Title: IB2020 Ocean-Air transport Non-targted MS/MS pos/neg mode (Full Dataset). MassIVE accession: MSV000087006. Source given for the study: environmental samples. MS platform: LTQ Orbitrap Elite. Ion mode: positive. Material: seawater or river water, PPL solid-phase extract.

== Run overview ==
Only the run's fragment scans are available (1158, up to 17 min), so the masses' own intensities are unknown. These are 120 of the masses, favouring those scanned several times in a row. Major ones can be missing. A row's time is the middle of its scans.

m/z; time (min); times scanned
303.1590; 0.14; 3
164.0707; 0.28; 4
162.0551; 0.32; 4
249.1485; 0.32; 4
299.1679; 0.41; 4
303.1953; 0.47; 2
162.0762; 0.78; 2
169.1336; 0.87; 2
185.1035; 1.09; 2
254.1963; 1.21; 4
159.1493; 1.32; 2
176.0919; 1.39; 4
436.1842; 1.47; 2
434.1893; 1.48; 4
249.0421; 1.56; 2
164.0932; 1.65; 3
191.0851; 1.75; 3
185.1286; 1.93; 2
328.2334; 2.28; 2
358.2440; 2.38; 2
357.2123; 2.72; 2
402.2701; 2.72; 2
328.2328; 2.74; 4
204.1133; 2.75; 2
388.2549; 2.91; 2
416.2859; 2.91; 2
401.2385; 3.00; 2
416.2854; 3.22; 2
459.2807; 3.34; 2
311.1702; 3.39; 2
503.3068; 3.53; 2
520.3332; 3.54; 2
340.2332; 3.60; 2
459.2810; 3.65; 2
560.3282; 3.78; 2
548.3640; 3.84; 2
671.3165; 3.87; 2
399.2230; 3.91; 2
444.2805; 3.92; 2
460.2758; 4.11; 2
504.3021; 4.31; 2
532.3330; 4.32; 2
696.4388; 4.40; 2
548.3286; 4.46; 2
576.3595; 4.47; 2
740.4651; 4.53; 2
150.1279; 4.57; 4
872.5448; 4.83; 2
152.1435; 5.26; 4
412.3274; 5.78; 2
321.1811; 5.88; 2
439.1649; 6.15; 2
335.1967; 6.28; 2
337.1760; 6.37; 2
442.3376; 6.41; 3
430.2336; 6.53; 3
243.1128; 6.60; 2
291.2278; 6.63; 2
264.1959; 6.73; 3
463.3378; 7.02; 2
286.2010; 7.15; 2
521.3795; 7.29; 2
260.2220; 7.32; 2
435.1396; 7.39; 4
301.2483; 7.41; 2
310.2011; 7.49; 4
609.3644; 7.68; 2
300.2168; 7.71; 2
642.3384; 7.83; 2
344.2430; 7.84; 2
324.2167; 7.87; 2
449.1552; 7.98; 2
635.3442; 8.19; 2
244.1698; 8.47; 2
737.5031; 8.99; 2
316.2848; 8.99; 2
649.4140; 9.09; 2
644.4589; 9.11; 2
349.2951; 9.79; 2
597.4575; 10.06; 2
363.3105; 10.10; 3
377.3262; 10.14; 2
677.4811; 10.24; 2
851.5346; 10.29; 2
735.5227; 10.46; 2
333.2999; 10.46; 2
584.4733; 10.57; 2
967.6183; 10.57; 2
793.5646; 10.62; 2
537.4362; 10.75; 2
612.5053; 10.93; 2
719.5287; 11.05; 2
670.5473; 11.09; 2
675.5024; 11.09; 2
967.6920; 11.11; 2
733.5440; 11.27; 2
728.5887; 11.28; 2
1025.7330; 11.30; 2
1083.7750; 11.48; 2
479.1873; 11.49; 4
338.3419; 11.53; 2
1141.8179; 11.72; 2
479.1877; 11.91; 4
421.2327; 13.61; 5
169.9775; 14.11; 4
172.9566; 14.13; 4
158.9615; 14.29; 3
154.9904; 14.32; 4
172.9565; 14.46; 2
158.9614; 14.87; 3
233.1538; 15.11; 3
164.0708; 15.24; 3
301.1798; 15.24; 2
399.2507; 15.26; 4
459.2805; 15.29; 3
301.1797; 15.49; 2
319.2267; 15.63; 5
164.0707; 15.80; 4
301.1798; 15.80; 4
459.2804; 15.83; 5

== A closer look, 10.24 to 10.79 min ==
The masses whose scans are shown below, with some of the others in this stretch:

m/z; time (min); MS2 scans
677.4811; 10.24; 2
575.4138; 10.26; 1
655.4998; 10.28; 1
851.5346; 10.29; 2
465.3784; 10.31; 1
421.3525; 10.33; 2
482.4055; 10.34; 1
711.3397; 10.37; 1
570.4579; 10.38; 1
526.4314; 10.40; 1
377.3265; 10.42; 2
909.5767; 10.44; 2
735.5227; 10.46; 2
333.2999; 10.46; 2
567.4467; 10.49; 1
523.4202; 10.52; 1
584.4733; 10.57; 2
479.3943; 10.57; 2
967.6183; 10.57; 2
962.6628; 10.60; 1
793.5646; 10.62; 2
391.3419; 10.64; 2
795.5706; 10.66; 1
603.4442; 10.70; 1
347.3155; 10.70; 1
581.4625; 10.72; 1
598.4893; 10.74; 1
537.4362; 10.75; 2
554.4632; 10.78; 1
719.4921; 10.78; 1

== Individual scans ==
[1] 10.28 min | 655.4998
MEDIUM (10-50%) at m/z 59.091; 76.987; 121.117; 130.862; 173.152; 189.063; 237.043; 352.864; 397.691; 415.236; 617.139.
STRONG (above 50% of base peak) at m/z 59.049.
Ion formula probably C34H71O11+. A better scan would help confirm this.

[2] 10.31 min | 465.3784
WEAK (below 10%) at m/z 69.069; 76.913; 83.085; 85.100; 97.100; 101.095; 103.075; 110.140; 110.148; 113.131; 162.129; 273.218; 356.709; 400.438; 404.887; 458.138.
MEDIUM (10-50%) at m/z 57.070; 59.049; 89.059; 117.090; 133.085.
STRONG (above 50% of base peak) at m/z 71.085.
Ion C25H53O7+, likely [M+H]+ of C25H52O7; structure open. Estimated probability 0.88. Likely class: Organooxygen compounds.
Peak assignments:
  57.070: C4H9+
  59.049: C3H7O+
  71.085: C5H11+
  97.100: C7H13+
  103.075: C5H11O2+
  113.131: C8H17+
  117.090: C6H13O2+

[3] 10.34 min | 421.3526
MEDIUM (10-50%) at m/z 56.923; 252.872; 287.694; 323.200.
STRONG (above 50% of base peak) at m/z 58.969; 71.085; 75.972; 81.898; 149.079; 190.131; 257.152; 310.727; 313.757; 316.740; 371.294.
Composition C23H49O6+; not identified further. A better scan would help confirm this.

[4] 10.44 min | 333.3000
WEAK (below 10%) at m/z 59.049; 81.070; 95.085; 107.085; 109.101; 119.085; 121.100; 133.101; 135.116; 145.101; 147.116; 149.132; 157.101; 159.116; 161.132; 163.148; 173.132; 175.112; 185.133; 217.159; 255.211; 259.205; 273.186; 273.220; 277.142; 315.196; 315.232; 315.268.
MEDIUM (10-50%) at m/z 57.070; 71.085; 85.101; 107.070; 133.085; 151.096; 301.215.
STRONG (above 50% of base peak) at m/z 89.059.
Ion C19H41O4+, likely [M+H]+ of C19H40O4; structure open. Estimated probability 0.94. Likely class: Organooxygen compounds.
Structure candidates for C19H40O4 [M+H]+, most likely first:
  2-[2-(2-tridecoxyethoxy)ethoxy]ethanol, CCCCCCCCCCCCCOCCOCCOCCO, p=0.51
  none of these, p=0.49
Peak assignments:
  57.070: C4H9+
  59.049: C3H7O+
  71.085: C5H11+
  81.070: C6H9+
  85.101: C6H13+
  95.085: C7H11+
  107.070: C4H11O3+
  107.085: C8H11+
  109.101: C8H13+
  121.100: C9H13+
  133.101: C10H13+
  135.116: C10H15+
  147.116: C11H15+
  149.132: C11H17+
  151.096: C6H15O4+
  161.132: C12H17+
  163.148: C12H19+

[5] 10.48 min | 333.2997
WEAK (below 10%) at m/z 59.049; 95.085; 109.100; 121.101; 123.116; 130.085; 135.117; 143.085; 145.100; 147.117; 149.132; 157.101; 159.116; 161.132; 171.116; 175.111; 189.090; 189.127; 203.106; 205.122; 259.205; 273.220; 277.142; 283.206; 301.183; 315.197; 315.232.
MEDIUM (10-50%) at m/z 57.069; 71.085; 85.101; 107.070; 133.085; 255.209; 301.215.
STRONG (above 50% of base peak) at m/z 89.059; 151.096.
Tentatively 2-[2-(2-tridecoxyethoxy)ethoxy]ethanol, CCCCCCCCCCCCCOCCOCCOCCO or a related isomer (C19H40O4, [M+H]+). Estimated probability 0.51. Likely class: Organooxygen compounds.
Structure candidates for C19H40O4 [M+H]+, most likely first:
  2-[2-(2-tridecoxyethoxy)ethoxy]ethanol, CCCCCCCCCCCCCOCCOCCOCCO, p=0.27
  none of these, p=0.73
Peak assignments:
  57.069: C4H9+
  59.049: C3H7O+
  71.085: C5H11+
  85.101: C6H13+
  95.085: C7H11+
  107.070: C4H11O3+
  121.101: C9H13+
  151.096: C6H15O4+

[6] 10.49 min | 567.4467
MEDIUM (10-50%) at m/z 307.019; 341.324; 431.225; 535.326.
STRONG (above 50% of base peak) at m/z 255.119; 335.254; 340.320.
Composition C30H63O9+; not identified further. A better scan would help confirm this.

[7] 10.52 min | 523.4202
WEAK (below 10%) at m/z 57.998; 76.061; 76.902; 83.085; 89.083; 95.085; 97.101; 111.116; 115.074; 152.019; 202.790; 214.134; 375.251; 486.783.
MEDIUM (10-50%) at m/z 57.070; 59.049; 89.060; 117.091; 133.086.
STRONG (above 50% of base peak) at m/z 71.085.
Ion C28H59O8+, likely [M+H]+ of C28H58O8; structure open. Estimated probability 0.71. Likely class: Organooxygen compounds.
Peak assignments:
  57.070: C4H9+
  59.049: C3H7O+
  71.085: C5H11+
  83.085: C6H11+
  95.085: C7H11+
  97.101: C7H13+
  111.116: C8H15+
  115.074: C6H11O2+
  117.091: C6H13O2+

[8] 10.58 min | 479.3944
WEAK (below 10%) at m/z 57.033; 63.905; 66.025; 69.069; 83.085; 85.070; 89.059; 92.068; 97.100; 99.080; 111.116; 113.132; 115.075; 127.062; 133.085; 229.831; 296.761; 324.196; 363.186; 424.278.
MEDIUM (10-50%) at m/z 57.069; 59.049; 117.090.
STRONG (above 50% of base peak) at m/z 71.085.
Composition C26H55O7+; not identified further. Estimated probability 0.98. Likely class: Organooxygen compounds.
Peak assignments:
  57.069: C4H9+
  59.049: C3H7O+
  71.085: C5H11+
  97.100: C7H13+
  113.132: C8H17+
  117.090: C6H13O2+

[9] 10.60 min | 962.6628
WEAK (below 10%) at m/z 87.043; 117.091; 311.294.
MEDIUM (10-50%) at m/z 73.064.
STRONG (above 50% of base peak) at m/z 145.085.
Fragments with one fitting formula: 145.085 C7H13O3+, 87.043 C4H7O2+, 73.064 C4H9O+. Formula: undetermined. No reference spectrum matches.

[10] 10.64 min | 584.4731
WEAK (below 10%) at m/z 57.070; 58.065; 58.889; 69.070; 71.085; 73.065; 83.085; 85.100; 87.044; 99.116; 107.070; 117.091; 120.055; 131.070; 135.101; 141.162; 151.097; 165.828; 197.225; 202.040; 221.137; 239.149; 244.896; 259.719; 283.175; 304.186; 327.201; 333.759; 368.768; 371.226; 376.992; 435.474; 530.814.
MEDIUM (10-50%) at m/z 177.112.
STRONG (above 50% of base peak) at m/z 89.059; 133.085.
Tentatively CCCCCCCCCCCCCCOCCOCCOCCOCCOCCOCCOCCOCCO or a related isomer (C30H62O9, [M+NH4]+). Estimated probability 0.63. Likely class: Organooxygen compounds.
Peak assignments:
  57.070: C4H9+
  71.085: C5H11+
  85.100: C6H13+
  87.044: C4H7O2+
  89.059: C4H9O2+
  107.070: C4H11O3+
  133.085: C6H13O3+
  177.112: C8H17O4+
  371.226: C16H35O9+

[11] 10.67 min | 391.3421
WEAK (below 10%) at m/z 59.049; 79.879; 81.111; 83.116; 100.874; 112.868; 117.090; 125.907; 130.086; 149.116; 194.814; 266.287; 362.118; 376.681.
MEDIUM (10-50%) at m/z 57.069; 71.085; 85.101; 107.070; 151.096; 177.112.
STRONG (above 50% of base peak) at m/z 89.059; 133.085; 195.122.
Tentatively 2-[2-[2-(2-tetradecoxyethoxy)ethoxy]ethoxy]ethanol, CCCCCCCCCCCCCCOCCOCCOCCOCCO or a related isomer (C22H46O5, [M+H]+). Estimated probability 0.62. Likely class: Organooxygen compounds.
Peak assignments:
  57.069: C4H9+
  71.085: C5H11+
  85.101: C6H13+
  107.070: C4H11O3+
  151.096: C6H15O4+
  195.122: C8H19O5+

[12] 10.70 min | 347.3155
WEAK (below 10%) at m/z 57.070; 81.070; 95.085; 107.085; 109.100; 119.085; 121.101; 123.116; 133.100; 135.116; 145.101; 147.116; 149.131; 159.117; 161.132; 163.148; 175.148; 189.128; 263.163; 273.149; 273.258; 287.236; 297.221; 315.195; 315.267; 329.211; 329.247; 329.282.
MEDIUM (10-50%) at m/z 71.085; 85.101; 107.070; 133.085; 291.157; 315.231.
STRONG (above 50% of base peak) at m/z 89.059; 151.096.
Tentatively 2-[2-(2-tetradecoxyethoxy)ethoxy]ethanol, CCCCCCCCCCCCCCOCCOCCOCCO or a related isomer (C20H42O4, [M+H]+). Estimated probability 0.65. Likely class: Organooxygen compounds.
Peak assignments:
  57.070: C4H9+
  71.085: C5H11+
  81.070: C6H9+
  85.101: C6H13+
  95.085: C7H11+
  107.070: C4H11O3+
  109.100: C8H13+
  119.085: C9H11+
  121.101: C9H13+
  123.116: C9H15+
  133.100: C10H13+
  135.116: C10H15+
  147.116: C11H15+
  149.131: C11H17+
  151.096: C6H15O4+
  161.132: C12H17+

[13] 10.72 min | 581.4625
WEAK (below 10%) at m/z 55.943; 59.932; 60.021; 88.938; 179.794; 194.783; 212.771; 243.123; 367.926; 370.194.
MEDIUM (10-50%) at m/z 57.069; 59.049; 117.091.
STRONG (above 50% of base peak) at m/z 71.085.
Composition C31H65O9+; not identified further. Another ion of the same compound would help confirm this. Estimated probability 0.90.
Peak assignments:
  57.069: C4H9+
  59.049: C3H7O+
  71.085: C5H11+
  117.091: C6H13O2+

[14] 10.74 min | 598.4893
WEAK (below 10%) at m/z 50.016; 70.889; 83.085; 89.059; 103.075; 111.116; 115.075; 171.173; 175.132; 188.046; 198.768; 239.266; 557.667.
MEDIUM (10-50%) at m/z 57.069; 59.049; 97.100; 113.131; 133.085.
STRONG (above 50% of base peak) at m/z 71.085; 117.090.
Ion C31H68NO9+, likely [M+NH4]+ of C31H64O9; structure open. Estimated probability 0.89. Likely class: Organooxygen compounds.
Peak assignments:
  57.069: C4H9+
  59.049: C3H7O+
  71.085: C5H11+
  83.085: C6H11+
  97.100: C7H13+
  103.075: C5H11O2+
  111.116: C8H15+
  113.131: C8H17+
  115.075: C6H11O2+
  117.090: C6H13O2+
  171.173: C11H23O+
  175.132: C9H19O3+

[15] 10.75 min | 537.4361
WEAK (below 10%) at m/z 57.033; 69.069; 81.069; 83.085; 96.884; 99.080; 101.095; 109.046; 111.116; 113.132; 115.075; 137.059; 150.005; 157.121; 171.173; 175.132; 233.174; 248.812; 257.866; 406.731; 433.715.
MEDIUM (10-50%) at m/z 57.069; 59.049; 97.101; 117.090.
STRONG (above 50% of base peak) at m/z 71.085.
Ion formula probably C29H61O8+. Estimated probability 0.89. Likely class: Organooxygen compounds.
Peak assignments:
  57.033: C3H5O+
  57.069: C4H9+
  59.049: C3H7O+
  69.069: C5H9+
  71.085: C5H11+
  83.085: C6H11+
  97.101: C7H13+
  99.080: C6H11O+
  111.116: C8H15+
  113.132: C8H17+
  117.090: C6H13O2+
  175.132: C9H19O3+

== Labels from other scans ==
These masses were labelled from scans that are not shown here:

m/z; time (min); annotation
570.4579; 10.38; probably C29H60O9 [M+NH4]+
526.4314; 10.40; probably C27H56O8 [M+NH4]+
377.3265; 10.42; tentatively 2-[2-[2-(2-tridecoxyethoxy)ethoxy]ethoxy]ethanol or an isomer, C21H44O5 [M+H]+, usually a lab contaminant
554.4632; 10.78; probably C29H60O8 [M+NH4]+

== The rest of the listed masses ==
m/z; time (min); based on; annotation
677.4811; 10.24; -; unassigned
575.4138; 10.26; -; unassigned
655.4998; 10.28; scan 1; tentatively C34H71O11+
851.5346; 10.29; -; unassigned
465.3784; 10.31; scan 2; probably C25H52O7 [M+H]+
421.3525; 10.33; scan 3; probably C23H49O6+
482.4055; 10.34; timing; probably [M+NH4]+ of the molecule that gives 465.3784 (C25H52O7)
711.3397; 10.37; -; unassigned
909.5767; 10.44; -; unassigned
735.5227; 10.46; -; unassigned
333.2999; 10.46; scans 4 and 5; tentatively 2-[2-(2-tridecoxyethoxy)ethoxy]ethanol or an isomer, C19H40O4 [M+H]+, usually a lab contaminant
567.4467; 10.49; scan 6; probably C30H63O9+
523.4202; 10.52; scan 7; probably C28H58O8 [M+H]+
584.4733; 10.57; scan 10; tentatively CCCCCCCCCCCCCCOCCOCCOCCOCCOCCOCCOCCOCCO or an isomer, C30H62O9 [M+NH4]+, usually a lab contaminant
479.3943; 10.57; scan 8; C26H55O7+
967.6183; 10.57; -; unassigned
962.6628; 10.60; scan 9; unassigned
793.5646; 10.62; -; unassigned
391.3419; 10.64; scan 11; tentatively 2-[2-[2-(2-tetradecoxyethoxy)ethoxy]ethoxy]ethanol or an isomer, C22H46O5 [M+H]+, usually a lab contaminant
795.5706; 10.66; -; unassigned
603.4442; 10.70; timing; probably [M+Na]+ of the molecule that gives 598.4893 (C31H64O9)
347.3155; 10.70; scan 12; tentatively 2-[2-(2-tetradecoxyethoxy)ethoxy]ethanol or an isomer, C20H42O4 [M+H]+, usually a lab contaminant
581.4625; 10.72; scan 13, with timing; probably [M+H]+ of the molecule that gives 598.4893 (C31H64O9)
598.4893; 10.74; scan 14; probably C31H64O9 [M+NH4]+
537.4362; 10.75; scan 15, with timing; probably [M+H]+ of the molecule that gives 554.4632 (C29H60O8)
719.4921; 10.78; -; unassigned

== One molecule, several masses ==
- At 10.31 min, 2 masses probably come from one molecule, C25H52O7: 465.3784 [M+H]+ and 482.4055 [M+NH4]+.
- At 10.74 min, 3 masses probably come from one molecule, C31H64O9: 598.4893 [M+NH4]+, 581.4625 [M+H]+ and 603.4442 [M+Na]+.
- At 10.78 min, 2 masses probably come from one molecule, C29H60O8: 554.4632 [M+NH4]+ and 537.4362 [M+H]+.